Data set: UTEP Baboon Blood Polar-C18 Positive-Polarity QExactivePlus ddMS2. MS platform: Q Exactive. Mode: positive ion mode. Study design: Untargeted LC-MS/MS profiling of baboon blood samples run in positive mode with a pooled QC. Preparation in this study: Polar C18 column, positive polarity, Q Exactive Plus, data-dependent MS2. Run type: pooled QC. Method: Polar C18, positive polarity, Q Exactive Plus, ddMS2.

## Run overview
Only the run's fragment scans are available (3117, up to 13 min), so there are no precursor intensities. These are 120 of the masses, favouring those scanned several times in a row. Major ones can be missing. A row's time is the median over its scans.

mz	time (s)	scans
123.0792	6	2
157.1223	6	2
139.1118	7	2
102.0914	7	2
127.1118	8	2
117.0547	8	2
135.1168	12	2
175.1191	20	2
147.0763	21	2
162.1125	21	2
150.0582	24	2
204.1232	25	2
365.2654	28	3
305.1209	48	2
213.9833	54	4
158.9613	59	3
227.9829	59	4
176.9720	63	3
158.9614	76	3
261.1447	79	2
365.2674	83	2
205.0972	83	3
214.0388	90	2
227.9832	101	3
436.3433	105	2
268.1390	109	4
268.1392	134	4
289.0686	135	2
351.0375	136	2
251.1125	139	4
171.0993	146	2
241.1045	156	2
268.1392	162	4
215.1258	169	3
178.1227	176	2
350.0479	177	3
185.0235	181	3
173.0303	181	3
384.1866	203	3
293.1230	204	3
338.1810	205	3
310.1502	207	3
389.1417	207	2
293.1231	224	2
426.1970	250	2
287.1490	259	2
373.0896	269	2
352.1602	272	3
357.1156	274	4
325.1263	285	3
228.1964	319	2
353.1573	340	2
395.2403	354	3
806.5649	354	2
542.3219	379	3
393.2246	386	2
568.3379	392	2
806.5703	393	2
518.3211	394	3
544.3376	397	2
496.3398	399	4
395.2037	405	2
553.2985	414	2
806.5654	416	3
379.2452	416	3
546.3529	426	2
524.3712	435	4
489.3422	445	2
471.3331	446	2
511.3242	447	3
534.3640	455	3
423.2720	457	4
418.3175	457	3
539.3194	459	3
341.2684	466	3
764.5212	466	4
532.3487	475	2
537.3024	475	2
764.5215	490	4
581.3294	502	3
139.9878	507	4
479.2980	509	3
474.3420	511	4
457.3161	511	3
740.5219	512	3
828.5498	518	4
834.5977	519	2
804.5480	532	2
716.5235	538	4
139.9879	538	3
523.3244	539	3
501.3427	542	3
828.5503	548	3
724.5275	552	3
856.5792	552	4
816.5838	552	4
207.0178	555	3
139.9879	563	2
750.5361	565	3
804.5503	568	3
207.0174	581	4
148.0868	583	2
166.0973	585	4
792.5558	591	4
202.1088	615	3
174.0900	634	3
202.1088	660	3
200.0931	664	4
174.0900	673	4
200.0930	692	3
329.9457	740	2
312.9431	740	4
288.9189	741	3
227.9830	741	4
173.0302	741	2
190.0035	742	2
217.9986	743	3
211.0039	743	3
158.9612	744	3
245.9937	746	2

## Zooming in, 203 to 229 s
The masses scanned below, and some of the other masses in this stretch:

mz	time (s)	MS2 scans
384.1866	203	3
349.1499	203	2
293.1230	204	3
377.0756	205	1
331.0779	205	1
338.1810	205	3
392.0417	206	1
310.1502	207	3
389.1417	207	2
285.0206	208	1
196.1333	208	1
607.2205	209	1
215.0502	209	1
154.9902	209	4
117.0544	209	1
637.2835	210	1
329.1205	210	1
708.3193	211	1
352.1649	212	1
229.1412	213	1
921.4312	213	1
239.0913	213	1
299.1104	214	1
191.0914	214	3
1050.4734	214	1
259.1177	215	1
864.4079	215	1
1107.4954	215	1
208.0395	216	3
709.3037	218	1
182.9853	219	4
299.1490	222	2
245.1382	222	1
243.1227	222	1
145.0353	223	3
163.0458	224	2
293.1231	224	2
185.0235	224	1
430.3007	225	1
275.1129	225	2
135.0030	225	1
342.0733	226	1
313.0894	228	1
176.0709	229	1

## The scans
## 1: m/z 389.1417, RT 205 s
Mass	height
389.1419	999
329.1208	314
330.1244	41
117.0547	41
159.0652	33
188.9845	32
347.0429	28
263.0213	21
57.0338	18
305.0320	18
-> Likely formula C15H26O10 ([M+Na]+, ion C15H26NaO10+). Confidence 0.94. Class: Glycerolipids.
Possible structures for C15H26O10 [M+Na]+ (probability): CC(=O)OCC(O)COCC(COCC(O)COC(C)=O)OC(C)=O (19%) | CC(=O)OCC(COCC(COCC(O)CO)OC(C)=O)OC(C)=O (in silico) (13%) | CC(=O)OCC(CO)OCC(CO)OCC(COC(C)=O)OC(C)=O (6%) | none of these (62%)
Annotated peaks: 57.0338 = C3H5O+ | 117.0547 = C5H9O3+ | 159.0652 = C7H11O4+ | 329.1208 = C13H22NaO8+ | 389.1419 = C15H26NaO10+ precursor

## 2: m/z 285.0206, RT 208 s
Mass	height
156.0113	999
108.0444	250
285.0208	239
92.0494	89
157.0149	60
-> [M+H]+ of Sulfachloropyridazine (C10H9ClN4O2S); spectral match. n1nc(NS(=O)(=O)c2ccc(N)cc2)ccc1Cl Could also be Sulfaclozine (Nc1ccc(S(=O)(=O)Nc2cncc(Cl)n2)cc1).
Annotated peaks: 92.0494 = C6H6N+ | 108.0444 = C6H6NO+ | 156.0113 = C6H6NO2S+ | 285.0208 = C10H10ClN4O2S+ precursor

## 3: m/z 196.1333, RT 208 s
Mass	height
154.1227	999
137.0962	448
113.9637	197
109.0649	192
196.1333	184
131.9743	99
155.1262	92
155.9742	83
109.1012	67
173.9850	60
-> Composition C11H18NO2+; not identified further. Confidence 0.99.
Annotated peaks: 109.0649 = C7H9O+ | 109.1012 = C8H13+ | 137.0962 = C9H13O+ | 154.1227 = C9H16NO+ | 196.1333 = C11H18NO2+ precursor

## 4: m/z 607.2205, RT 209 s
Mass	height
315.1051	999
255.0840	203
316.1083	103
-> Likely formula C12H20O8 ([2M+Na]+, ion C24H40NaO16+). Another ion of the same compound would help confirm this. Confidence 0.92.
Annotated peaks: 255.0840 = C10H16NaO6+ | 315.1051 = C12H20NaO8+

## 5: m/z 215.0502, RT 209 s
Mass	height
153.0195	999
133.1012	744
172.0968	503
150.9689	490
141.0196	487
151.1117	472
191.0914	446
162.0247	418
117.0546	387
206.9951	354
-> Formula: undetermined. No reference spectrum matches.

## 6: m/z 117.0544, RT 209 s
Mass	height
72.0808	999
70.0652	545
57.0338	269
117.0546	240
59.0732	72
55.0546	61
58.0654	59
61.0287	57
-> Neutral losses: C2H4O2 to 57.0338. Fragments with one fitting formula: 61.0287 C2H5O2+, 57.0338 C3H5O+, 55.0546 C4H7+. Formula: undetermined. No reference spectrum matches.

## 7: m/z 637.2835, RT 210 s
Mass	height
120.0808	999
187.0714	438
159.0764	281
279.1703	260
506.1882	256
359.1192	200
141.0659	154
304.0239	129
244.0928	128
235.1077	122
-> Likely formula C28H40N6O11 ([M+H]+, ion C28H41N6O11+). Confidence 0.96. Class: Polypeptides.
Annotated peaks: 120.0808 = C8H10N+ | 141.0659 = C6H9N2O2+ | 159.0764 = C6H11N2O3+ | 187.0714 = C7H11N2O4+ | 235.1077 = C12H15N2O3+ | 244.0928 = C9H14N3O5+ | 279.1703 = C15H23N2O3+ | 359.1192 = C13H19N4O8+ | 506.1882 = C22H28N5O9+

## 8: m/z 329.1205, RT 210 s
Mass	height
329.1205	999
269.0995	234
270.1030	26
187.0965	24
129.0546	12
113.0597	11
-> Likely formula C13H22O8 ([M+Na]+, ion C13H22NaO8+). Confidence 0.99.
Annotated peaks: 113.0597 = C6H9O2+ | 129.0546 = C6H9O3+ | 187.0965 = C9H15O4+ | 269.0995 = C11H18NaO6+ | 329.1205 = C13H22NaO8+ precursor

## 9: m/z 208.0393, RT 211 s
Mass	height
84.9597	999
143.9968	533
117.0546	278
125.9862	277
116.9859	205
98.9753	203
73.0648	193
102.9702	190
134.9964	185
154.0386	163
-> Likely calcium adduct ion: CaC7H10N3O2+. Confidence 0.51.

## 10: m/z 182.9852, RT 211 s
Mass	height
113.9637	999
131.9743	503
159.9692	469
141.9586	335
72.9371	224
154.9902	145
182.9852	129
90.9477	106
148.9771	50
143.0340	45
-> Reads as inorganic or metal-containing ion. Confidence 0.80.

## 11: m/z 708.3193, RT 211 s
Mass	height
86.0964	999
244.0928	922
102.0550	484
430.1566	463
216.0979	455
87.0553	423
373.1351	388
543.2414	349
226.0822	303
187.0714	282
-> Likely formula C31H45N7O12 ([M+H]+, ion C31H46N7O12+). Confidence 0.98. Class: Polypeptides.
Annotated peaks: 86.0964 = C5H12N+ | 87.0553 = C3H7N2O+ | 102.0550 = C4H8NO2+ | 187.0714 = C7H11N2O4+ | 216.0979 = C8H14N3O4+ | 226.0822 = C9H12N3O4+ | 244.0928 = C9H14N3O5+ | 430.1566 = C16H24N5O9+

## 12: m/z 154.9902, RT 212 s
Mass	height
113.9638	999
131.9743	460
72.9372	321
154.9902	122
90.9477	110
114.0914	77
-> Reads as inorganic or metal-containing ion. Confidence 0.80.

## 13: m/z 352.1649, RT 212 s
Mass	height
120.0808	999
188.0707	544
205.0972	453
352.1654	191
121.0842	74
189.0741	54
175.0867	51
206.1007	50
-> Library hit: H-phe-trp-oh; C20H21N3O3; [M+H]+; NC(Cc1ccccc1)C(=O)NC(Cc1c[nH]c2ccccc12)C(=O)O.
Annotated peaks: 120.0808 = C8H10N+ phenylalanine immonium | 175.0867 = C10H11N2O+ | 188.0707 = C11H10NO2+ (piece *C(Cc1c[nH]c2ccccc12)C(=O)O) | 205.0972 = C11H13N2O2+ (piece *NC(Cc1c[nH]c2ccccc12)C(=O)O) | 352.1654 = C20H22N3O3+ precursor

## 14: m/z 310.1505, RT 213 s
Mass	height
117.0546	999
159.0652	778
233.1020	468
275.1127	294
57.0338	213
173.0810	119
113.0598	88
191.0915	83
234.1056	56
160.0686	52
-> Appears at about the same time as scan 4, and together they fit one molecule, C12H20O8, as [2M+Na]+ there and [M+NH4]+ here. That would make the ion C12H24NO8+.
Possible structures for C12H20O8 [M+NH4]+ (probability): [3-(2,3-diacetyloxypropoxy)-2-hydroxypropyl] acetate, CC(=O)OCC(O)COCC(COC(C)=O)OC(C)=O (23%) | CC(=O)OCC(COCC(CO)OC(C)=O)OC(C)=O (21%) | none of these (56%)
Annotated peaks: 57.0338 = C3H5O+ | 113.0598 = C6H9O2+ | 117.0546 = C5H9O3+ | 159.0652 = C7H11O4+ | 173.0810 = C8H13O4+ | 191.0915 = C8H15O5+ | 233.1020 = C10H17O6+ | 275.1127 = C12H19O7+

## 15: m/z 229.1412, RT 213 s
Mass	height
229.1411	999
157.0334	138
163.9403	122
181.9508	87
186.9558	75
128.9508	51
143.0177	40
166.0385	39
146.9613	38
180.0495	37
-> Formula: undetermined. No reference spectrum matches.

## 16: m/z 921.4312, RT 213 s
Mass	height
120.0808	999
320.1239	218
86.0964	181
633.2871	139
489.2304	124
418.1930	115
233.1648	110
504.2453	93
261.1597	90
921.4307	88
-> Likely formula C40H60N10O15 ([M+H]+, ion C40H61N10O15+). Confidence 0.84.
Annotated peaks: 86.0964 = C5H12N+ | 120.0808 = C8H10N+ | 233.1648 = C14H21N2O+ | 261.1597 = C15H21N2O2+ | 921.4307 = C40H61N10O15+ precursor

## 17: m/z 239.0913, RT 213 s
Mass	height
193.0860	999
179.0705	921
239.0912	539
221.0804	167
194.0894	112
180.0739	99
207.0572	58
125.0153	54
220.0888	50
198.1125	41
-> Likely formula C12H14O5 ([M+H]+, ion C12H15O5+). Confidence 0.97.
Possible structures for C12H14O5 [M+H]+ (probability): 3-carboxy-4-methyl-5-propylene-2-furanpropanoic acid, CC=Cc1oc(CCC(=O)O)c(C(=O)O)c1C (35%) | 3,4-dimethyl-5-carboxyethyl-2-furanacrylic acid, Cc1c(C=CC(=O)O)oc(CCC(=O)O)c1C (14%) | CC1=CC(=O)C(CC(=O)O)(CC(=O)O)C(C)=C1 (4%) | CC1=CC=C(C)C(CC(=O)O)(CC(=O)O)C1=O (3%) | none of these (44%)
Annotated peaks: 179.0705 = C10H11O3+ | 193.0860 = C11H13O3+ | 221.0804 = C12H13O4+ | 239.0912 = C12H15O5+ precursor

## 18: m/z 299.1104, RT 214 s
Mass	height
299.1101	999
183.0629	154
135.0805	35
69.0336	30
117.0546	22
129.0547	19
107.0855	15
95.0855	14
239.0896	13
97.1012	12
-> Ion formula probably C12H20NaO7+. Confidence 0.54.
Annotated peaks: 69.0336 = C4H5O+ | 95.0855 = C7H11+ | 97.1012 = C7H13+ | 107.0855 = C8H11+ | 117.0546 = C5H9O3+ | 129.0547 = C6H9O3+ | 135.0805 = C9H11O+ | 183.0629 = C7H12NaO4+ | 239.0896 = C10H16NaO5+ | 299.1101 = C12H20NaO7+ precursor

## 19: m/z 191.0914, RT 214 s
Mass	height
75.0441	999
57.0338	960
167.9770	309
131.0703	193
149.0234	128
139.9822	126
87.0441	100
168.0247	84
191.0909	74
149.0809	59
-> Likely formula C8H14O5 ([M+H]+, ion C8H15O5+). Confidence 0.78.
Annotated peaks: 57.0338 = C3H5O+ | 75.0441 = C3H7O2+ | 87.0441 = C4H7O2+ | 131.0703 = C6H11O3+ | 149.0809 = C6H13O4+ | 191.0909 = C8H15O5+ precursor

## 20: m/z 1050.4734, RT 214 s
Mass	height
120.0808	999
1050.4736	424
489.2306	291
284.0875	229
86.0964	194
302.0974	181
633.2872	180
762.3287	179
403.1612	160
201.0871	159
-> Ion formula probably C45H68N11O18+. Confidence 0.55.
Annotated peaks: 86.0964 = C5H12N+ | 120.0808 = C8H10N+ | 201.0871 = C8H13N2O4+ | 284.0875 = C11H14N3O6+ | 1050.4736 = C45H68N11O18+ precursor

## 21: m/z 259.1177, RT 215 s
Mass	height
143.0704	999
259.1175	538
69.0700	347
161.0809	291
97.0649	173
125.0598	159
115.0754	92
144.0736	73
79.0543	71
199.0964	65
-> Likely formula C12H18O6 ([M+H]+, ion C12H19O6+). Confidence 0.82.
Annotated peaks: 69.0700 = C5H9+ | 79.0543 = C6H7+ | 97.0649 = C6H9O+ | 115.0754 = C6H11O2+ | 125.0598 = C7H9O2+ | 143.0704 = C7H11O3+ | 161.0809 = C7H13O4+ | 199.0964 = C10H15O4+ | 259.1175 = C12H19O6+ precursor

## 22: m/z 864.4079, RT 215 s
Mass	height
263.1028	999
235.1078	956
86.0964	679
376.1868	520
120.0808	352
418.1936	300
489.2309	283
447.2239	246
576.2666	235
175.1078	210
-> Likely formula C38H57N9O14 ([M+H]+, ion C38H58N9O14+). Confidence 0.74.
Possible structures for C38H57N9O14 [M+H]+ (probability): CC(C)CC(NC(=O)C(Cc1ccccc1)NC(=O)C(N)CC(=O)O)C(=O)NC(C)C(=O)NC(CCC(=O)O)C(=O)NCC(=O)NCC(=O)NCC(=O)NC(C(=O)O)C(C)C (in silico) (17%) | none of these (83%)
Annotated peaks: 86.0964 = C5H12N+ | 120.0808 = C8H10N+ | 175.1078 = C7H15N2O3+ | 235.1078 = C12H15N2O3+

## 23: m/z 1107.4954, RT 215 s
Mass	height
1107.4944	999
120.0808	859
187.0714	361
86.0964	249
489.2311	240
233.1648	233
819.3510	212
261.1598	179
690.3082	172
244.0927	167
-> Fragments with one fitting formula: 120.0808 C8H10N+, 86.0964 C5H12N+. Possible markers: 120.0808 (phenylalanine immonium), 86.0964 (leucine or isoleucine immonium). Formula: undetermined. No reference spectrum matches.

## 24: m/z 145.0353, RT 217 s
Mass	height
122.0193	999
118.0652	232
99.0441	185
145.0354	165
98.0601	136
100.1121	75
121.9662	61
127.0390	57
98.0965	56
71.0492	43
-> Fragments with one fitting formula: 99.0441 C5H7O2+. Formula: undetermined. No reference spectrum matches.

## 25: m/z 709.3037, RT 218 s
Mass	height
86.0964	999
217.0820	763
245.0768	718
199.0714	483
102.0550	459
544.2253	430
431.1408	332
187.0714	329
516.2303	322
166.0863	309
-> Likely formula C31H44N6O13 ([M+H]+, ion C31H45N6O13+). Confidence 0.97. Class: Polypeptides.
Possible structures for C31H44N6O13 [M+H]+ (probability): CCC(C)C(NC(=O)CNC(=O)C(CCC(=O)O)NC(=O)C(CCC(=O)O)NC(=O)C(N)CC(=O)O)C(=O)NC(Cc1ccccc1)C(=O)O (in silico) (11%) | CC(C)CC(NC(=O)CNC(=O)C(CCC(=O)O)NC(=O)C(CCC(=O)O)NC(=O)C(N)CC(=O)O)C(=O)NC(Cc1ccccc1)C(=O)O (in silico) (6%) | none of these (83%)
Annotated peaks: 86.0964 = C5H12N+ | 102.0550 = C4H8NO2+ | 166.0863 = C9H12NO2+ | 187.0714 = C7H11N2O4+ | 199.0714 = C8H11N2O4+ | 217.0820 = C8H13N2O5+ | 245.0768 = C9H13N2O6+ | 431.1408 = C16H23N4O10+ | 516.2303 = C21H34N5O10+ | 544.2253 = C22H34N5O11+

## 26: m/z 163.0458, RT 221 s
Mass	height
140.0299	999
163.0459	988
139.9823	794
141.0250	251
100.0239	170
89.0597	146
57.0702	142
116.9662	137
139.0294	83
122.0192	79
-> Fragments with one fitting formula: 89.0597 C4H9O2+. Formula: undetermined. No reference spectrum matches.

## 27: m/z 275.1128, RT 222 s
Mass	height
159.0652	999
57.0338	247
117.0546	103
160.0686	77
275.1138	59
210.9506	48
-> Composition C12H19O7+; not identified further. Another ion of the same compound would help confirm this. Confidence 0.97.
Annotated peaks: 57.0338 = C3H5O+ | 117.0546 = C5H9O3+ | 159.0652 = C7H11O4+ | 275.1138 = C12H19O7+ precursor

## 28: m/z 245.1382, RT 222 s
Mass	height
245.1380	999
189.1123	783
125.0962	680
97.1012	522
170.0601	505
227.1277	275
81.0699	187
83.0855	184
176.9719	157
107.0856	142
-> Composition C12H21O5+; not identified further. Confidence 1.00.
Annotated peaks: 81.0699 = C6H9+ | 83.0855 = C6H11+ | 97.1012 = C7H13+ | 107.0856 = C8H11+ | 125.0962 = C8H13O+ | 189.1123 = C9H17O4+ | 227.1277 = C12H19O4+ | 245.1380 = C12H21O5+ precursor

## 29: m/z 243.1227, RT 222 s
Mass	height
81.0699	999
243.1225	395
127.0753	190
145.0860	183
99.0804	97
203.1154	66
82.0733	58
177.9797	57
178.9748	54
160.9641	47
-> Composition C12H19O5+; not identified further. Confidence 0.97.
Annotated peaks: 81.0699 = C6H9+ | 99.0804 = C6H11O+ | 127.0753 = C7H11O2+ | 145.0860 = C7H13O3+ | 243.1225 = C12H19O5+ precursor

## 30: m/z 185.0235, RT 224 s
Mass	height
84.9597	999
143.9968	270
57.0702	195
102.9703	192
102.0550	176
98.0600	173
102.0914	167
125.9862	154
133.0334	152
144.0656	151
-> Formula: undetermined. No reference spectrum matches.

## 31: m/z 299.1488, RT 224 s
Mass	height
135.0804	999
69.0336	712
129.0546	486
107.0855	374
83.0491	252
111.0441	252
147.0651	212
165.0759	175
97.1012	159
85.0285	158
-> Likely formula C15H22O6 ([M+H]+, ion C15H23O6+). A better scan would help confirm this. Confidence 0.83.
Possible structures for C15H22O6 [M+H]+ (probability): Cc1ccc(C2OCC(O)C(C(O)C(O)CO)O2)cc1C (11%) | Cc1ccc(C2OC(CO)C(O)C(C(O)CO)O2)cc1C (9%) | Cc1ccc(C2OCC(O)C(C(O)C(O)CO)O2)c(C)c1 (4%) | none of these (76%)
Annotated peaks: 69.0336 = C4H5O+ | 83.0491 = C5H7O+ | 85.0285 = C4H5O2+ | 97.1012 = C7H13+ | 107.0855 = C8H11+ | 111.0441 = C6H7O2+ | 129.0546 = C6H9O3+ | 135.0804 = C9H11O+ | 147.0651 = C6H11O4+ | 165.0759 = C6H13O5+

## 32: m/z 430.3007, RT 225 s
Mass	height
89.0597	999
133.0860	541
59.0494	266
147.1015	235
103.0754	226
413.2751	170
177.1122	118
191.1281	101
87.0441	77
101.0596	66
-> Likely formula C19H40O9 ([M+NH4]+, ion C19H44NO9+). Confidence 0.95. Class: Organooxygen compounds.
Annotated peaks: 59.0494 = C3H7O+ | 87.0441 = C4H7O2+ | 89.0597 = C4H9O2+ | 101.0596 = C5H9O2+ | 103.0754 = C5H11O2+ | 133.0860 = C6H13O3+ | 147.1015 = C7H15O3+ | 177.1122 = C8H17O4+ | 191.1281 = C9H19O4+ | 413.2751 = C19H41O9+

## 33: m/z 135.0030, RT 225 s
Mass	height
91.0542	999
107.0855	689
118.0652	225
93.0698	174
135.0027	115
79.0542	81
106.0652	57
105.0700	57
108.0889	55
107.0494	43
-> Formula: undetermined. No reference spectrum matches.

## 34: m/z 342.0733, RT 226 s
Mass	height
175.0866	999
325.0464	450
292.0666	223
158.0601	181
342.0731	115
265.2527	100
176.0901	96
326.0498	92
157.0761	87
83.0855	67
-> Likely formula C17H15N3OS2 ([M+H]+, ion C17H16N3OS2+). Confidence 0.85. Class: Benzothiazoles.
Annotated peaks: 157.0761 = C10H9N2+ | 158.0601 = C10H8NO+ | 175.0866 = C10H11N2O+ | 292.0666 = C17H12N2OS+• | 325.0464 = C17H13N2OS2+ | 342.0731 = C17H16N3OS2+ precursor

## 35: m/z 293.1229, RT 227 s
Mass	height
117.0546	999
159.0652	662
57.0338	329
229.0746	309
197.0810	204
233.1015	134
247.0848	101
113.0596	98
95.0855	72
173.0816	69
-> Likely formula C12H20O8 ([M+H]+, ion C12H21O8+). A better scan would help confirm this. Confidence 0.88.
Possible structures for C12H20O8 [M+H]+ (probability): [3-(2,3-diacetyloxypropoxy)-2-hydroxypropyl] acetate, CC(=O)OCC(O)COCC(COC(C)=O)OC(C)=O (21%) | CC(=O)OCC(COCC(CO)OC(C)=O)OC(C)=O (12%) | [2-(2,3-diacetyloxypropoxy)-3-hydroxypropyl] acetate, CC(=O)OCC(CO)OCC(COC(C)=O)OC(C)=O (8%) | none of these (59%)
Annotated peaks: 57.0338 = C3H5O+ | 95.0855 = C7H11+ | 113.0596 = C6H9O2+ | 117.0546 = C5H9O3+ | 159.0652 = C7H11O4+ | 173.0816 = C8H13O4+ | 197.0810 = C10H13O4+ | 233.1015 = C10H17O6+

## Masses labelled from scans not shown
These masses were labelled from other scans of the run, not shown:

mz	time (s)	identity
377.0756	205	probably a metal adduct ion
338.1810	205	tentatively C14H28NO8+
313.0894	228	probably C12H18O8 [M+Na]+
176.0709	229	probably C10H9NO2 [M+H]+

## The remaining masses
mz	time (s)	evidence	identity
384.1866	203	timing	probably [M+NH4]+ of the molecule that gives 389.1417 (C15H26O10)
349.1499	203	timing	probably [M+H-H2O]+ of the molecule that gives 389.1417 (C15H26O10)
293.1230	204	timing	probably [M+H]+ of the molecule that gives 310.1502 (C12H20O8)
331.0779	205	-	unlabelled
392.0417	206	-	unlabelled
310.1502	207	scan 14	probably C12H20O8 [M+NH4]+
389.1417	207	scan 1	probably C15H26O10 [M+Na]+
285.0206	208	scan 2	putatively Sulfachloropyridazine or an isomer, C10H9ClN4O2S [M+H]+, often an added standard
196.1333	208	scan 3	C11H18NO2+
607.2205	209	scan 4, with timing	probably [2M+Na]+ of the molecule that gives 310.1502 (C12H20O8)
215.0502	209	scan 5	unlabelled
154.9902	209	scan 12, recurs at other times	probably an inorganic or metal-containing ion (perhaps background, or a peak's tail)
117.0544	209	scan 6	unlabelled
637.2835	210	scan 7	probably C28H40N6O11 [M+H]+
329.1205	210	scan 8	probably C13H22O8 [M+Na]+
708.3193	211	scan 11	probably C31H45N7O12 [M+H]+
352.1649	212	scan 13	putatively H-phe-trp-oh, C20H21N3O3 [M+H]+
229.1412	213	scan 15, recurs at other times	unlabelled (perhaps background, or a peak's tail)
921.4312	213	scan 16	probably C40H60N10O15 [M+H]+
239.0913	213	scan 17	probably C12H14O5 [M+H]+
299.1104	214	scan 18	tentatively C12H20NaO7+
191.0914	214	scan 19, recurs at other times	probably C8H14O5 [M+H]+ (perhaps background, or a peak's tail)
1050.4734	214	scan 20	tentatively C45H68N11O18+
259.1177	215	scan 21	probably C12H18O6 [M+H]+
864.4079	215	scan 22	probably C38H57N9O14 [M+H]+
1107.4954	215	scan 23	unlabelled
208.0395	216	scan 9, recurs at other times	probably a calcium adduct ion (perhaps background, or a peak's tail)
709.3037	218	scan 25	probably C31H44N6O13 [M+H]+
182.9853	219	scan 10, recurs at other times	probably an inorganic or metal-containing ion (perhaps background, or a peak's tail)
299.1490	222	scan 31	probably C15H22O6 [M+H]+
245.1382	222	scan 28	C12H21O5+
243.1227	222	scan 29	C12H19O5+
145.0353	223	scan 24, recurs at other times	unlabelled (perhaps background, or a peak's tail)
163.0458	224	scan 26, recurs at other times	unlabelled (perhaps background, or a peak's tail)
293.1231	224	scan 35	probably C12H20O8 [M+H]+
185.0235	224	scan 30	unlabelled
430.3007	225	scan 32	probably C19H40O9 [M+NH4]+
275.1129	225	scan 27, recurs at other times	probably C12H19O7+ (perhaps background, or a peak's tail)
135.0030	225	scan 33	unlabelled
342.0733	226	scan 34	probably C17H15N3OS2 [M+H]+

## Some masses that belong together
- At 207 s, 3 masses probably come from one molecule, C12H20O8: 310.1502 [M+NH4]+, 293.1230 [M+H]+ and 607.2205 [2M+Na]+.
- At 207 s, 3 masses probably come from one molecule, C15H26O10: 389.1417 [M+Na]+, 384.1866 [M+NH4]+ and 349.1499 [M+H-H2O]+.